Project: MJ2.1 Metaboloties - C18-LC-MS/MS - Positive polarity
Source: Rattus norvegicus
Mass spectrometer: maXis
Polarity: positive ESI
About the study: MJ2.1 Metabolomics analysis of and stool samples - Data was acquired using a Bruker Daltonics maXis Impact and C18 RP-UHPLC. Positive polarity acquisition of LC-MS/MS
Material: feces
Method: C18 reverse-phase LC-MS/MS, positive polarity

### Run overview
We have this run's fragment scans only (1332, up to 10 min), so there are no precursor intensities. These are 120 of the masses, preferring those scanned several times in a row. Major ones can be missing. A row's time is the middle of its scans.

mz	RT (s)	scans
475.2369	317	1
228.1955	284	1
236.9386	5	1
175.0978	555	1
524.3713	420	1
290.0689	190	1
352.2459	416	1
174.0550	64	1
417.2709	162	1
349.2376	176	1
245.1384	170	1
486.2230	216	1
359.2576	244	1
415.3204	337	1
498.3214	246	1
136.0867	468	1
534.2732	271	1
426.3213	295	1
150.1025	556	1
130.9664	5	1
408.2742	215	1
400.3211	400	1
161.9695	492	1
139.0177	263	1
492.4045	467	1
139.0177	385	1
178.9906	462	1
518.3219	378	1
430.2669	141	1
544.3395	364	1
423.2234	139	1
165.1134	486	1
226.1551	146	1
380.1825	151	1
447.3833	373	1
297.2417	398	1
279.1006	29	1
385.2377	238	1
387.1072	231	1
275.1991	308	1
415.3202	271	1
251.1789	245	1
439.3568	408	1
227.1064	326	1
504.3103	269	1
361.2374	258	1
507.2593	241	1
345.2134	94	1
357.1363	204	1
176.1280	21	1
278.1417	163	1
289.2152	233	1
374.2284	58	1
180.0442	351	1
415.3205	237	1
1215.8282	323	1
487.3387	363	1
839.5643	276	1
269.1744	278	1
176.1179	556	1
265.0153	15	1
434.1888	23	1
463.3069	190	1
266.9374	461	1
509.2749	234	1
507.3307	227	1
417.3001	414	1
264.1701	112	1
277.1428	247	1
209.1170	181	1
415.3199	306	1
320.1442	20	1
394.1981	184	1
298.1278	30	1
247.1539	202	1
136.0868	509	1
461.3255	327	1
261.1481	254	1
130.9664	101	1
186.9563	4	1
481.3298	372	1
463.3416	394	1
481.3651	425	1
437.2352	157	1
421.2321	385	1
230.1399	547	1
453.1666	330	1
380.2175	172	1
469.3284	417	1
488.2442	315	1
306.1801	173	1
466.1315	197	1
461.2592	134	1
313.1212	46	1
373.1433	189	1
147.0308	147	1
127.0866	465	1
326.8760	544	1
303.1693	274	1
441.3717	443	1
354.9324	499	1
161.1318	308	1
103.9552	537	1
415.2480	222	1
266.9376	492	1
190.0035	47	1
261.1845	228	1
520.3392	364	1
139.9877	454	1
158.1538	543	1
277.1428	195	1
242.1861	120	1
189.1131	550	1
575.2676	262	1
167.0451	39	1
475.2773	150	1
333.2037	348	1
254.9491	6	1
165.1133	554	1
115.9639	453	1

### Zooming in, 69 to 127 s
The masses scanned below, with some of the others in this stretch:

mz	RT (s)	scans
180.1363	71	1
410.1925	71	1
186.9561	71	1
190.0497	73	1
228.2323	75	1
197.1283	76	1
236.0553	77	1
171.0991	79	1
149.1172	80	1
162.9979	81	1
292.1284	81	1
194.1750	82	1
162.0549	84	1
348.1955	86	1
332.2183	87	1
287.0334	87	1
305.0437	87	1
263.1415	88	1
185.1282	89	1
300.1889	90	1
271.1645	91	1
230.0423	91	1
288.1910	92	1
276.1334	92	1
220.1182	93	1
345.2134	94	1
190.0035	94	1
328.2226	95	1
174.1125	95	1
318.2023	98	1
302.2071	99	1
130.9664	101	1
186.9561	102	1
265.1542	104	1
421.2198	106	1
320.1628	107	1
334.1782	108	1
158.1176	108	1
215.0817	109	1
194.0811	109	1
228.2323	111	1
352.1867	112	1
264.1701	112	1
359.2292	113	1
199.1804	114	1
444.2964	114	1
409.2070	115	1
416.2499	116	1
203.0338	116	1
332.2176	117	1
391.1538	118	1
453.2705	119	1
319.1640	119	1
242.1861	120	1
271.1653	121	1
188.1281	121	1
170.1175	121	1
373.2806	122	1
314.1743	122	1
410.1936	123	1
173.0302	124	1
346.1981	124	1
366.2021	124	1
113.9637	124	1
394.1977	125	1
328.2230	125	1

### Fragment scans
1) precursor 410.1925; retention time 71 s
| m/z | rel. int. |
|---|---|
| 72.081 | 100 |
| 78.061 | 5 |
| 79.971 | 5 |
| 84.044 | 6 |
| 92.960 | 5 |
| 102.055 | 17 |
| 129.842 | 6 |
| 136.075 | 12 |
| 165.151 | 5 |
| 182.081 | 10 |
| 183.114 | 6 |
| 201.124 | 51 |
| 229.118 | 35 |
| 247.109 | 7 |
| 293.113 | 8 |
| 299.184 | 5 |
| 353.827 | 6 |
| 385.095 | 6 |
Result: Ion C19H28N3O7+, likely [M+H]+ of C19H27N3O7; structure open.
Annotated peaks: 72.081 C4H10N+ | 84.044 C4H6NO+ | 102.055 C4H8NO2+ | 136.075 C8H10NO+ | 182.081 C9H12NO3+ | 183.114 C9H15N2O2+ | 201.124 C9H17N2O3+ | 229.118 C10H17N2O4+ | 247.109 C13H15N2O3+ | 293.113 C14H17N2O5+
Structure candidates for C19H27N3O7 [M+H]+, most likely first: Val-Glu-Tyr, CC(C)C(N)C(=O)NC(CCC(=O)O)C(=O)NC(Cc1ccc(O)cc1)C(=O)O 0.44 | Glu-Val-Tyr, CC(C)C(NC(=O)C(N)CCC(=O)O)C(=O)NC(Cc1ccc(O)cc1)C(=O)O 0.05 | other 0.51

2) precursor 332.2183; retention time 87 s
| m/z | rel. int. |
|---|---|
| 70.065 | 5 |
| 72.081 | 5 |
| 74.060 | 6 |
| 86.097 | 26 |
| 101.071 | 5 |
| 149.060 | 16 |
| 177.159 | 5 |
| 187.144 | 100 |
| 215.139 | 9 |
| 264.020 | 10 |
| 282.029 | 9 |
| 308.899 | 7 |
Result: Ion C15H30N3O5+, likely [M+H]+ of C15H29N3O5; structure open.
Annotated peaks: 70.065 C4H8N+ | 72.081 C4H10N+ | 74.060 C3H8NO+ | 86.097 C5H12N+ | 101.071 C4H9N2O+ | 149.060 C9H9O2+ | 187.144 C9H19N2O2+ | 215.139 C10H19N2O3+
Structure candidates for C15H29N3O5 [M+H]+, most likely first: Thr-Leu-Val, CC(C)CC(NC(=O)C(N)C(C)O)C(=O)NC(C(=O)O)C(C)C 0.16 | Thr-Ile-Val, CCC(C)C(NC(=O)C(N)C(C)O)C(=O)NC(C(=O)O)C(C)C 0.11 | other 0.73

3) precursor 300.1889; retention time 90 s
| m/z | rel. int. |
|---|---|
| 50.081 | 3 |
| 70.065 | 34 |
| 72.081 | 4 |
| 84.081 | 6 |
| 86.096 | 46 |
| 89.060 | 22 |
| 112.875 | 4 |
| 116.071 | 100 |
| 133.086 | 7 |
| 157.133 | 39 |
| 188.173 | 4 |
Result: Low-mass fragments fit 116.071 C5H10NO2+, 89.060 C4H9O2+, 86.096 C5H12N+, 84.081 C5H10N+, 70.065 C4H8N+.

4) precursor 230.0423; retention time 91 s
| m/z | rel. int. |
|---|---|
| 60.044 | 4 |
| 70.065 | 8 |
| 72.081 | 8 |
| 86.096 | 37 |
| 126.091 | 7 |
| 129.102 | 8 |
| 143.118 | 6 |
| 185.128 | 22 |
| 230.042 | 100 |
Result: Tentative composition C10H9NNaO4+. This ion alone may not settle the call.

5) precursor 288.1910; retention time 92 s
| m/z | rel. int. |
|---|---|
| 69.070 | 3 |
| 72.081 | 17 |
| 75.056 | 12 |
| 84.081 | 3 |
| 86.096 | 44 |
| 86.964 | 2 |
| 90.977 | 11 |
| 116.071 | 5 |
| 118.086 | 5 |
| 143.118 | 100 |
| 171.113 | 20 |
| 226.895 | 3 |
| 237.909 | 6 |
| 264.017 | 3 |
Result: Ion C13H26N3O4+, likely [M+H]+ of C13H25N3O4; structure open.
Annotated peaks: 72.081 C4H10N+ | 75.056 C2H7N2O+ | 86.096 C5H12N+ | 116.071 C5H10NO2+ | 118.086 C5H12NO2+ | 143.118 C7H15N2O+ | 171.113 C8H15N2O2+
Structure candidates for C13H25N3O4 [M+H]+, most likely first: Gly-Ile-Val, CCC(C)C(NC(=O)CN)C(=O)NC(C(=O)O)C(C)C 0.23 | Gly-Leu-Val, CC(C)CC(NC(=O)CN)C(=O)NC(C(=O)O)C(C)C 0.07 | other 0.70

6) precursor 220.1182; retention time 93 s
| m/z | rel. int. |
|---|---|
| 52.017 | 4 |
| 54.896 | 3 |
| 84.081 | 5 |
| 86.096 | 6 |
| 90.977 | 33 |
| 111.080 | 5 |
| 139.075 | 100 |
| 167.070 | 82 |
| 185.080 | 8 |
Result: Ion C9H18NO5+, likely [M+NH4]+ of C9H14O5; structure open.
Annotated peaks: 111.080 C7H11O+ | 139.075 C8H11O2+ | 167.070 C9H11O3+ (2 H2O + NH3 lost) | 185.080 C9H13O4+ (H2O + NH3 lost)
Structure candidates for C9H14O5 [M+NH4]+, most likely first: 4-oxononanedioic acid, O=C(O)CCCCC(=O)CCC(=O)O 0.11 | 5-oxononanedioic acid, O=C(O)CCCC(=O)CCCC(=O)O 0.05 | other 0.84

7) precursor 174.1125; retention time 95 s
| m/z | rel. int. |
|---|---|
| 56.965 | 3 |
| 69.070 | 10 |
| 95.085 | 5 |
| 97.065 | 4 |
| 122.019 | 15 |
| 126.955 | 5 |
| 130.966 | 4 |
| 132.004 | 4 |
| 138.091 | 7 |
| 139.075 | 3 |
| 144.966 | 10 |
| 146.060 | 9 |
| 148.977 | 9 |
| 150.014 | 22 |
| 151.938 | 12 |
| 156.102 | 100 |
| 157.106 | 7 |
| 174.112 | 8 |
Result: Composition C8H16NO3+; not identified further.
Annotated peaks: 69.070 C5H9+ | 95.085 C7H11+ (CH5NO3 lost) | 138.091 C8H12NO+ (2 H2O lost) | 156.102 C8H14NO2+ (H2O lost) | 174.112 C8H16NO3+ precursor

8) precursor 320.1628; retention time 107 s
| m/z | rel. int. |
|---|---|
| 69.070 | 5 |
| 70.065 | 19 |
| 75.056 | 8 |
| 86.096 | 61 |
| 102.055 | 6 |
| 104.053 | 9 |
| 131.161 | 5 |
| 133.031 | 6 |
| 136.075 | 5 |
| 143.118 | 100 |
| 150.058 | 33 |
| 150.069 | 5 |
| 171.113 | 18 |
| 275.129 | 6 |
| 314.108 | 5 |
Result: Ion C13H26N3O4S+, likely [M+H]+ of C13H25N3O4S; structure open.
Annotated peaks: 69.070 C5H9+ | 70.065 C4H8N+ | 75.056 C2H7N2O+ | 86.096 C5H12N+ | 102.055 C4H8NO2+ | 104.053 C4H10NS+ | 133.031 C5H9O2S+ | 136.075 C8H10NO+ | 143.118 C7H15N2O+ | 150.058 C5H12NO2S+ | 150.069 C4H12N3OS+ | 171.113 C8H15N2O2+
Structure candidates for C13H25N3O4S [M+H]+, most likely first: Gly-Ile-Met, CCC(C)C(NC(=O)CN)C(=O)NC(CCSC)C(=O)O 0.17 | other 0.83

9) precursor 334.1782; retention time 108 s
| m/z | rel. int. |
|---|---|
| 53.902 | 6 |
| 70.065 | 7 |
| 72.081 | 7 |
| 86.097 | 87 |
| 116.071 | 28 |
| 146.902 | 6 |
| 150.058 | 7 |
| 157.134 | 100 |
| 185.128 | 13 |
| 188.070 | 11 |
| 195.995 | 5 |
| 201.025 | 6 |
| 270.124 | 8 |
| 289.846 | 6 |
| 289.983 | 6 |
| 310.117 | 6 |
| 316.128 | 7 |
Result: Ion C14H28N3O4S+, likely [M+H]+ of C14H27N3O4S; structure open.
Annotated peaks: 70.065 C4H8N+ | 72.081 C4H10N+ | 86.097 C5H12N+ | 116.071 C5H10NO2+ | 150.058 C5H12NO2S+ | 157.134 C8H17N2O+ | 185.128 C9H17N2O2+

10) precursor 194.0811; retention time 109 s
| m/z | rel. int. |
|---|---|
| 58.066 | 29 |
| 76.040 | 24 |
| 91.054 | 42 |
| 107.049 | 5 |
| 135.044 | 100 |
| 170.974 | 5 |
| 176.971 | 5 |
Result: Likely Phenylacetylglycine, O=C(O)CNC(=O)Cc1ccccc1 (C10H11NO3, [M+H]+).
Annotated peaks: 58.066 C3H8N+ | 76.040 C2H6NO2+ | 91.054 C7H7+ benzyl/tropylium | 107.049 C7H7O+ (C3H5NO2 lost) | 135.044 C8H7O2+ (C2H5NO lost)
Structure candidates for C10H11NO3 [M+H]+, most likely first: Phenylacetylglycine, O=C(O)CNC(=O)Cc1ccccc1 0.88 | other 0.12

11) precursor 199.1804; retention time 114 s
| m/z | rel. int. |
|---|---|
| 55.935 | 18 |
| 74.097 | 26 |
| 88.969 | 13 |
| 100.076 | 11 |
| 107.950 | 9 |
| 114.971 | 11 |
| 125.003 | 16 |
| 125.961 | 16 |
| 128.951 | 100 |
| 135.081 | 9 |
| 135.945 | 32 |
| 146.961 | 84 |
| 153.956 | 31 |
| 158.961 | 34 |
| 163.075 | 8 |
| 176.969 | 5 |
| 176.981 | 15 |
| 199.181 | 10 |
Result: Tentative composition C11H23N2O+. This scan alone may not settle the call. Some main peaks are unassigned, so the spectrum may be mixed.

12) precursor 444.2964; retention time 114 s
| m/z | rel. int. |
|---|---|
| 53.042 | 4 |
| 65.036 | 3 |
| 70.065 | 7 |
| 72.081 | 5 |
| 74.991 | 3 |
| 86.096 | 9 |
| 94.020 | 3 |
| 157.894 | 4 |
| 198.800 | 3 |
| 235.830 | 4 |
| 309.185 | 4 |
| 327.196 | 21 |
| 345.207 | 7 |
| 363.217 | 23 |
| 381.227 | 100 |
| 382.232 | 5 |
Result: Low-mass fragments fit 86.096 C5H12N+, 70.065 C4H8N+. Ranked ion formulas (unconfirmed): C23H42NO7+ 0.28.

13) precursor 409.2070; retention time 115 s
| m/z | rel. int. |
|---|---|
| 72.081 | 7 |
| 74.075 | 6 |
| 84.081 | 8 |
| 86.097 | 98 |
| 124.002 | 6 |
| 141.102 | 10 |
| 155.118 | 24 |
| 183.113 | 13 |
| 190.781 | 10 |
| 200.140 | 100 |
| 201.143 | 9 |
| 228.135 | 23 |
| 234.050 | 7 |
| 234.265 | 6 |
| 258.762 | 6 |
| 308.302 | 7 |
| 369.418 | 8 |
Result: [M+H]+ of C19H28N4O6; a weak lead is Asn-Leu-Tyr, CC(C)CC(NC(=O)C(N)CC(N)=O)C(=O)NC(Cc1ccc(O)cc1)C(=O)O or something close to it.
Annotated peaks: 72.081 C4H10N+ | 84.081 C5H10N+ | 86.097 C5H12N+ | 141.102 C7H13N2O+ | 155.118 C8H15N2O+ | 183.113 C9H15N2O2+ | 200.140 C9H18N3O2+ | 228.135 C10H18N3O3+
Structure candidates for C19H28N4O6 [M+H]+, most likely first: Asn-Leu-Tyr, CC(C)CC(NC(=O)C(N)CC(N)=O)C(=O)NC(Cc1ccc(O)cc1)C(=O)O 0.09 | Asn-Ile-Tyr, CCC(C)C(NC(=O)C(N)CC(N)=O)C(=O)NC(Cc1ccc(O)cc1)C(=O)O 0.07 | other 0.84

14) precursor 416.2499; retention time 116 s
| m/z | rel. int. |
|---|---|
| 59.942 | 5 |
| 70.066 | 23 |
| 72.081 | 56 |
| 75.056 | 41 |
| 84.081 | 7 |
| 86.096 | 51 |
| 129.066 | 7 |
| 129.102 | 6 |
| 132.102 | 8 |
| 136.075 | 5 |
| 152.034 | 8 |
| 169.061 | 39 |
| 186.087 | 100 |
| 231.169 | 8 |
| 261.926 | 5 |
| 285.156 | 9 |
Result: Ion C18H34N5O6+, likely [M+H]+ of C18H33N5O6; structure open.
Annotated peaks: 70.066 C4H8N+ | 72.081 C4H10N+ | 75.056 C2H7N2O+ | 84.081 C5H10N+ | 86.096 C5H12N+ | 129.066 C5H9N2O2+ | 129.102 C6H13N2O+ | 132.102 C6H14NO2+ | 136.075 C8H10NO+ | 152.034 C7H6NO3+ | 169.061 C7H9N2O3+ | 186.087 C7H12N3O3+ | 285.156 C12H21N4O4+

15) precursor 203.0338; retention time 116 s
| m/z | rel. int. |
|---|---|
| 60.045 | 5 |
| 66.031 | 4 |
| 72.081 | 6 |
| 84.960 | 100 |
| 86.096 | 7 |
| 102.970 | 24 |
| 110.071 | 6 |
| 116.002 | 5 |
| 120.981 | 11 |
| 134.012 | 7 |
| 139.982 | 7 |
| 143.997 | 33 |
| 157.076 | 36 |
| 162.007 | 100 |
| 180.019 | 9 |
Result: Likely calcium adduct ion: CaC5H11N2O4+.

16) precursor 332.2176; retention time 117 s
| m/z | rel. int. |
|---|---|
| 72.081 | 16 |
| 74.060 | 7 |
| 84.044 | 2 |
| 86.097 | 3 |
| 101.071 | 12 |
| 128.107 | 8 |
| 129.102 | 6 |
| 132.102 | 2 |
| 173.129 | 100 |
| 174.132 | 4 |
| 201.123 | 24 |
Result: Ion C15H30N3O5+, likely [M+H]+ of C15H29N3O5; structure open.
Annotated peaks: 72.081 C4H10N+ | 74.060 C3H8NO+ | 101.071 C4H9N2O+ | 128.107 C7H14NO+ | 129.102 C6H13N2O+ | 173.129 C8H17N2O2+ | 201.123 C9H17N2O3+
Structure candidates for C15H29N3O5 [M+H]+, most likely first: Thr-Val-Leu, CC(C)CC(NC(=O)C(NC(=O)C(N)C(C)O)C(C)C)C(=O)O 0.20 | Thr-Val-Ile, CCC(C)C(NC(=O)C(NC(=O)C(N)C(C)O)C(C)C)C(=O)O 0.14 | other 0.66

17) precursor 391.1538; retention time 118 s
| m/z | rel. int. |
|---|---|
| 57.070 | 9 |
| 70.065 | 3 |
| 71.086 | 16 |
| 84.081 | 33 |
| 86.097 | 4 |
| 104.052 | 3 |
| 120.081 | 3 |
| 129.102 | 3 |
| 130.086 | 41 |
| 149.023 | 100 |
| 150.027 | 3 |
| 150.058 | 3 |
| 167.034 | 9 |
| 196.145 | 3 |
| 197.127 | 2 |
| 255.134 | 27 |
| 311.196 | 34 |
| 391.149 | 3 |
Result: Losses from the precursor: SO3 to 311.196. Low-mass fragments fit 84.081 C5H10N+, 71.086 C5H11+, 57.070 C4H9+. Ranked ion formulas (unconfirmed): C16H27N2O7S+ 0.10.

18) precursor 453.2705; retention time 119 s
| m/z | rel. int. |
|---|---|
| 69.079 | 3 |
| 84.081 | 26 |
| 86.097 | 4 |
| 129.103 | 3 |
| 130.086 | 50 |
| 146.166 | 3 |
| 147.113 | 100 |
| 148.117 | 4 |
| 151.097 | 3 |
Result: Low-mass fragments fit 147.113 C6H15N2O2+, 130.086 C6H12NO2+, 84.081 C5H10N+. Ranked ion formulas (unconfirmed): C22H37N4O6+ 0.27.

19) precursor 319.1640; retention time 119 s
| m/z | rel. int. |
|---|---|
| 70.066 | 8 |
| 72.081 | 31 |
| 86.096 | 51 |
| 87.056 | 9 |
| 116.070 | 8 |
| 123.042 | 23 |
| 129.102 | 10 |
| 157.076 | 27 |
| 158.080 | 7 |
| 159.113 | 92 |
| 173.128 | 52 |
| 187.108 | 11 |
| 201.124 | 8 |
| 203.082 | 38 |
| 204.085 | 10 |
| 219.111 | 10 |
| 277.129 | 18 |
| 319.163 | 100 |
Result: Low-mass fragments fit 159.113 C7H15N2O2+, 157.076 C10H9N2+, 129.102 C6H13N2O+, 116.070 C5H10NO2+, 87.056 C3H7N2O+, 86.096 C5H12N+, 72.081 C4H10N+, 70.066 C4H8N+.

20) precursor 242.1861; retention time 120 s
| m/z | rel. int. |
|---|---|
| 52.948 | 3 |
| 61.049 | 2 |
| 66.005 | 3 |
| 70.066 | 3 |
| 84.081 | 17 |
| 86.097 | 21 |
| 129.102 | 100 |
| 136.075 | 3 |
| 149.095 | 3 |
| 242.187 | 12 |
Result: Composition C12H24N3O2+; not identified further.
Annotated peaks: 84.081 C5H10N+ | 86.097 C5H12N+ | 129.102 C6H13N2O+ | 242.187 C12H24N3O2+ precursor
Structure candidates, most likely first: isoleucyl-lysine, CCC(C)C(N)C(=O)NC(CCCCN)C(=O)O as [M+H-H2O]+ 0.09 | 3-(4-aminobutyl)-6-(2-methylpropyl)piperazine-2,5-dione, CC(C)CC1NC(=O)C(CCCCN)NC1=O as [M+H]+ 0.08 | other 0.83

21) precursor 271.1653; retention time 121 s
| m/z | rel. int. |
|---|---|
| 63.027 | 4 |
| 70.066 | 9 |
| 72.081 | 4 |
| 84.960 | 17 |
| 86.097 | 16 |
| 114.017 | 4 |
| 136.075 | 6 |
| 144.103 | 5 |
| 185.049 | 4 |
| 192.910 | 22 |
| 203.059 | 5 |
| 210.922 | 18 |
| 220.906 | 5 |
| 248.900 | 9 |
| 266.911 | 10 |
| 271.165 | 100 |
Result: Reads as inorganic or metal-containing ion. This scan alone may not settle the call.

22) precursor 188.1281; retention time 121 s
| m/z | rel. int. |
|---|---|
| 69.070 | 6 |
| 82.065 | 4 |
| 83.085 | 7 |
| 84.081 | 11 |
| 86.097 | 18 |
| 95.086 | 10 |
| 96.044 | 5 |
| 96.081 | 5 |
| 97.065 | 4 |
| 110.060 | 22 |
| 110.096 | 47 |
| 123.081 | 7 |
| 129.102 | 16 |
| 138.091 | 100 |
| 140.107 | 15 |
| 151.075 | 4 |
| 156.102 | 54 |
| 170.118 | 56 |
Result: Ion C9H18NO3+, likely [M+H]+ of C9H17NO3; structure open.
Annotated peaks: 69.070 C5H9+ | 82.065 C5H8N+ | 83.085 C6H11+ | 84.081 C5H10N+ | 86.097 C5H12N+ | 95.086 C7H11+ (C2H7NO3 lost) | 96.044 C5H6NO+ | 96.081 C6H10N+ (C3H8O3 lost) | 110.060 C6H8NO+ | 110.096 C7H12N+ (C2H6O3 lost) | 123.081 C8H11O+ | 138.091 C8H12NO+ | 140.107 C8H14NO+ (CH4O2 lost) | 156.102 C8H14NO2+ (CH4O lost) | 170.118 C9H16NO2+ (H2O lost)

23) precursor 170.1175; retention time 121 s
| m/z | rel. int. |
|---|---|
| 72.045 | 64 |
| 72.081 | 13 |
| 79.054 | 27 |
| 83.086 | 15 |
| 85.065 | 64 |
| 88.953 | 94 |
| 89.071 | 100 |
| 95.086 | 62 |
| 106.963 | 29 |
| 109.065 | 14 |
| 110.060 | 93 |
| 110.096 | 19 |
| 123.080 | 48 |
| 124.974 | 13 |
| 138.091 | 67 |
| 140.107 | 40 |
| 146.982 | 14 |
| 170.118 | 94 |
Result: Elutes with scan 22, and together they fit one molecule, C9H17NO3, as [M+H]+ there and [M+H-H2O]+ here. That would make the ion C9H16NO2+.
Annotated peaks: 72.045 C3H6NO+ (C6H10O lost) | 72.081 C4H10N+ (C5H6O2 lost) | 79.054 C6H7+ (C3H9NO2 lost) | 83.086 C6H11+ (C3H5NO2 lost) | 85.065 C5H9O+ (C4H7NO lost) | 95.086 C7H11+ (C2H5NO2 lost) | 109.065 C7H9O+ (C2H7NO lost) | 110.060 C6H8NO+ (C3H8O lost) | 110.096 C7H12N+ (C2H4O2 lost) | 123.080 C8H11O+ (CH5NO lost) | 138.091 C8H12NO+ (CH4O lost) | 140.107 C8H14NO+ (CH2O lost) | 170.118 C9H16NO2+ precursor

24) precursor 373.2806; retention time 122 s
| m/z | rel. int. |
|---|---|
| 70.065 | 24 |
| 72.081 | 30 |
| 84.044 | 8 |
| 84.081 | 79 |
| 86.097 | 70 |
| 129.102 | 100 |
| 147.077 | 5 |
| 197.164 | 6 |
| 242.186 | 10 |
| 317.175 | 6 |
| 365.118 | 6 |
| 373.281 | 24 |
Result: [M+H]+ of C18H36N4O4; a weak lead is Lys-Ile-Leu, CCC(C)C(NC(=O)C(N)CCCCN)C(=O)NC(CC(C)C)C(=O)O or something close to it. Class: Polypeptides.
Annotated peaks: 70.065 C4H8N+ | 72.081 C4H10N+ | 84.044 C4H6NO+ | 84.081 C5H10N+ | 86.097 C5H12N+ | 129.102 C6H13N2O+ | 147.077 C5H11N2O3+ | 197.164 C11H21N2O+ | 242.186 C12H24N3O2+ | 373.281 C18H37N4O4+ precursor

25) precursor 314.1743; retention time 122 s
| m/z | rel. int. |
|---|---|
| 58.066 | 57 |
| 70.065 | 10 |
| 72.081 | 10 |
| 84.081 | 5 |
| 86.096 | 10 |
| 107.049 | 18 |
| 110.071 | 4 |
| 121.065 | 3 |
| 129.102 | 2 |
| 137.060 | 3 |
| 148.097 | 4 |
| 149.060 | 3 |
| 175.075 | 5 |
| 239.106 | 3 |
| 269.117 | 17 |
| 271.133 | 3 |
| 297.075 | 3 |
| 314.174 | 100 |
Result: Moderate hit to Lotusine, COc1cc2c(cc1O)CC[N+](C)(C)C2Cc1ccc(O)cc1; C19H24NO3 as [M]+. The formula is firmer than the structure. The isomer Magnocurarine (COc1cc2c(cc1O)C(Cc1ccc(O)cc1)[N+](C)(C)CC2) fits about as well.
Annotated peaks: 58.066 C3H8N+ | 107.049 C7H7O+ | 121.065 C8H9O+ | 137.060 C8H9O2+ | 175.075 C11H11O2+ | 239.106 C16H15O2+ (C3H9NO lost) | 269.117 C17H17O3+ (C2H7N lost) | 271.133 C17H19O3+ (C2H5N lost) | 314.174 C19H24NO3+ precursor

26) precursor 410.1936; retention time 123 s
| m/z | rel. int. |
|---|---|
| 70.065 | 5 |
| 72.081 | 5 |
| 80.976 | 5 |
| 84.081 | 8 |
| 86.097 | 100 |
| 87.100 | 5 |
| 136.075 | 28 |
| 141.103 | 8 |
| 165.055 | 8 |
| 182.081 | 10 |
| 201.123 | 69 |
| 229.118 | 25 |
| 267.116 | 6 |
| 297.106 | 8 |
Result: [M+H]+ of C19H27N3O7; a weak lead is Ile-Asp-Tyr, CCC(C)C(N)C(=O)NC(CC(=O)O)C(=O)NC(Cc1ccc(O)cc1)C(=O)O or something close to it.
Annotated peaks: 70.065 C4H8N+ | 72.081 C4H10N+ | 84.081 C5H10N+ | 86.097 C5H12N+ | 136.075 C8H10NO+ | 141.103 C7H13N2O+ | 165.055 C9H9O3+ | 182.081 C9H12NO3+ | 201.123 C9H17N2O3+ | 229.118 C10H17N2O4+
Structure candidates for C19H27N3O7 [M+H]+, most likely first: Ile-Asp-Tyr, CCC(C)C(N)C(=O)NC(CC(=O)O)C(=O)NC(Cc1ccc(O)cc1)C(=O)O 0.37 | Leu-Asp-Tyr, CC(C)CC(N)C(=O)NC(CC(=O)O)C(=O)NC(Cc1ccc(O)cc1)C(=O)O 0.08 | other 0.55

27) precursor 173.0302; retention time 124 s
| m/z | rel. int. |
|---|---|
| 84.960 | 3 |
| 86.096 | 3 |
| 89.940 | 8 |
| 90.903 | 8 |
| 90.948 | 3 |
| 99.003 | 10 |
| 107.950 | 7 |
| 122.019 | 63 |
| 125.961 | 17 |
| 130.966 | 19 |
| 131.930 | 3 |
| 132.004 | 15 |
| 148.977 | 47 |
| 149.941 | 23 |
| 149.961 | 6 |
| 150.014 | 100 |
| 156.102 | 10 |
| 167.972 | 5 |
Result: Reads as inorganic or metal-containing ion.

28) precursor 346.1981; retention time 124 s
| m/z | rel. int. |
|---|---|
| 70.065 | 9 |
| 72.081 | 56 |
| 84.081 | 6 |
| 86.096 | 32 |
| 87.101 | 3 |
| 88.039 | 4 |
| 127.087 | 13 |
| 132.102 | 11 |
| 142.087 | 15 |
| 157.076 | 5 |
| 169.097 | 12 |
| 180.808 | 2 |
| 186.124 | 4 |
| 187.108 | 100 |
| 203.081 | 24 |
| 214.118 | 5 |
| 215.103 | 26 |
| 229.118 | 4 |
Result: [M+H]+ of C15H27N3O6; a weak lead is Asp-Val-Leu, CC(C)CC(NC(=O)C(NC(=O)C(N)CC(=O)O)C(C)C)C(=O)O or something close to it.
Annotated peaks: 70.065 C4H8N+ | 72.081 C4H10N+ | 84.081 C5H10N+ | 86.096 C5H12N+ | 88.039 C3H6NO2+ | 127.087 C6H11N2O+ | 132.102 C6H14NO2+ | 142.087 C7H12NO2+ | 157.076 C10H9N2+ | 169.097 C8H13N2O2+ | 186.124 C8H16N3O2+ | 187.108 C8H15N2O3+ | 214.118 C9H16N3O3+ | 215.103 C9H15N2O4+
Structure candidates for C15H27N3O6 [M+H]+, most likely first: Asp-Val-Leu, CC(C)CC(NC(=O)C(NC(=O)C(N)CC(=O)O)C(C)C)C(=O)O 0.29 | Asp-Val-Ile, CCC(C)C(NC(=O)C(NC(=O)C(N)CC(=O)O)C(C)C)C(=O)O 0.12 | other 0.59

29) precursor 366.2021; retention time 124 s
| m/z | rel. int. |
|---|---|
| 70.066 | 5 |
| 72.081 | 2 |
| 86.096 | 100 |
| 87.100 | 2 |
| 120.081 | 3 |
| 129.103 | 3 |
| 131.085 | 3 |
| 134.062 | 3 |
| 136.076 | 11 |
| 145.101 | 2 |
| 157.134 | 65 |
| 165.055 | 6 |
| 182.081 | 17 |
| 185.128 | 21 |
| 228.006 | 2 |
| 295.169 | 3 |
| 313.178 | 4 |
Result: Ion C18H28N3O5+, likely [M+H]+ of C18H27N3O5; structure open. Class: Polypeptides.
Annotated peaks: 70.066 C4H8N+ | 86.096 C5H12N+ | 136.076 C8H10NO+ | 157.134 C8H17N2O+ | 165.055 C9H9O3+ | 182.081 C9H12NO3+ | 185.128 C9H17N2O2+
Structure candidates for C18H27N3O5 [M+H]+, most likely first: Ile-Ala-Tyr, CCC(C)C(N)C(=O)NC(C)C(=O)NC(Cc1ccc(O)cc1)C(=O)O 0.17 | Ala-Ile-Tyr, CCC(C)C(NC(=O)C(C)N)C(=O)NC(Cc1ccc(O)cc1)C(=O)O 0.10 | Leu-Ala-Tyr, CC(C)CC(N)C(=O)NC(C)C(=O)NC(Cc1ccc(O)cc1)C(=O)O 0.06 | other 0.67

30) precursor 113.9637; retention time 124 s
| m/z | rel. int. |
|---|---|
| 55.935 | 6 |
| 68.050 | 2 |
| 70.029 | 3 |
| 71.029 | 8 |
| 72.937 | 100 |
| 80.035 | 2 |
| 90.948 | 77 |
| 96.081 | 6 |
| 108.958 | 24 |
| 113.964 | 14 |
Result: Likely iron adduct ion: FeC2H4NO+.

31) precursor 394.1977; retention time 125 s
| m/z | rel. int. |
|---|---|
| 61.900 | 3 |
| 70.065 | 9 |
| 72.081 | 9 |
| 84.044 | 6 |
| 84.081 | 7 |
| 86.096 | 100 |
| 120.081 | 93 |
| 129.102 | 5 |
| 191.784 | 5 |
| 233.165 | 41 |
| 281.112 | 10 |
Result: [M+H]+ of C19H27N3O6; a weak lead is Ile-Phe-Asp, CCC(C)C(N)C(=O)NC(Cc1ccccc1)C(=O)NC(CC(=O)O)C(=O)O or something close to it.
Annotated peaks: 70.065 C4H8N+ | 72.081 C4H10N+ | 84.044 C4H6NO+ | 84.081 C5H10N+ | 86.096 C5H12N+ | 120.081 C8H10N+ | 129.102 C6H13N2O+ | 233.165 C14H21N2O+ | 281.112 C13H17N2O5+

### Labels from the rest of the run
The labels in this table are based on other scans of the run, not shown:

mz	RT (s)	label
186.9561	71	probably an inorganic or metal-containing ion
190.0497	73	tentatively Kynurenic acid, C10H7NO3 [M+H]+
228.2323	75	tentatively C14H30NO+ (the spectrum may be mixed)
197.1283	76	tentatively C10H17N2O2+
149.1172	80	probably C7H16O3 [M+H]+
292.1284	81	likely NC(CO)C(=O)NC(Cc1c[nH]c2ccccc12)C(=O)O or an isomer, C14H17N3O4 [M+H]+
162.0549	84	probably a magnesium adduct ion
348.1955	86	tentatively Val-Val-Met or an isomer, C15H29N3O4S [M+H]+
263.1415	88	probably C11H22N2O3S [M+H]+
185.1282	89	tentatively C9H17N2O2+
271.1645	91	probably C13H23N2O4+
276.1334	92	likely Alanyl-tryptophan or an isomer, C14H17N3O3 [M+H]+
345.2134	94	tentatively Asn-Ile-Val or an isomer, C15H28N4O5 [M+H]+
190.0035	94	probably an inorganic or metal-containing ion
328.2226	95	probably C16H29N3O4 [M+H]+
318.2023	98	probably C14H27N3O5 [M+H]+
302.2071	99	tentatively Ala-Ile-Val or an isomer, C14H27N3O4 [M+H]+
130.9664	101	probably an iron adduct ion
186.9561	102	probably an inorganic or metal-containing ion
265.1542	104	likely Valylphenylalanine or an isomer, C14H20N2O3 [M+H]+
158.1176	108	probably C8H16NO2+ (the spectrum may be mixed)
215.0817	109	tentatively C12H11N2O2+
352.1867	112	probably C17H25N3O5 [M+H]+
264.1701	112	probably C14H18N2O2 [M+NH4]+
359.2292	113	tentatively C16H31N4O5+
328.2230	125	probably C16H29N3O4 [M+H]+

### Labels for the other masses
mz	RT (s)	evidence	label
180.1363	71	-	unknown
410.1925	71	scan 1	probably C19H27N3O7 [M+H]+
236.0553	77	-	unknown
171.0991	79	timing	probably [M+Na]+ of the molecule that gives 149.1172 (C7H16O3)
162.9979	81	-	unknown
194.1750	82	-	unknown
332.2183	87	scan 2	probably C15H29N3O5 [M+H]+
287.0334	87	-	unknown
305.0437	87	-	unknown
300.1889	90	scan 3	unknown
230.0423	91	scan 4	tentatively C10H9NNaO4+
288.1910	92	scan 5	probably C13H25N3O4 [M+H]+
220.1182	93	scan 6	probably C9H14O5 [M+NH4]+
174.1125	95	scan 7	C8H16NO3+
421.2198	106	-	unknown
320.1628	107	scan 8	probably C13H25N3O4S [M+H]+
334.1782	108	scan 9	probably C14H27N3O4S [M+H]+
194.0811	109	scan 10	likely Phenylacetylglycine, C10H11NO3 [M+H]+
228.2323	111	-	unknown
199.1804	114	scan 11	tentatively C11H23N2O+ (the spectrum may be mixed)
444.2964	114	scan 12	unknown
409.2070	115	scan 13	tentatively Asn-Leu-Tyr or an isomer, C19H28N4O6 [M+H]+
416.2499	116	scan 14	probably C18H33N5O6 [M+H]+
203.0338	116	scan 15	probably a calcium adduct ion
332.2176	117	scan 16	probably C15H29N3O5 [M+H]+
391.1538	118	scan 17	unknown
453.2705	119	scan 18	unknown
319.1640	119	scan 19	unknown
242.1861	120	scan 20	C12H24N3O2+
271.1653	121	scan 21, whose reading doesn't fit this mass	unknown
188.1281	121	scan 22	probably C9H17NO3 [M+H]+
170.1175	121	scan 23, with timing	probably [M+H-H2O]+ of the molecule that gives 188.1281 (C9H17NO3)
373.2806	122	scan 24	tentatively Lys-Ile-Leu or an isomer, C18H36N4O4 [M+H]+
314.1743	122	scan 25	tentatively Lotusine or an isomer, C19H24NO3 [M]+
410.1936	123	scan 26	tentatively Ile-Asp-Tyr or an isomer, C19H27N3O7 [M+H]+
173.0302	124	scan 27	probably an inorganic or metal-containing ion
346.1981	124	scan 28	tentatively Asp-Val-Leu or an isomer, C15H27N3O6 [M+H]+
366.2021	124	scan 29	probably C18H27N3O5 [M+H]+
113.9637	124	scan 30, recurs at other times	probably an iron adduct ion (perhaps background, or a peak's tail)
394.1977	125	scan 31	tentatively Ile-Phe-Asp or an isomer, C19H27N3O6 [M+H]+

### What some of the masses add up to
- At 80 s, 2 masses probably come from one molecule, C7H16O3: 149.1172 [M+H]+ and 171.0991 [M+Na]+.
- At 121 s, 2 masses probably come from one molecule, C9H17NO3: 188.1281 [M+H]+ and 170.1175 [M+H-H2O]+.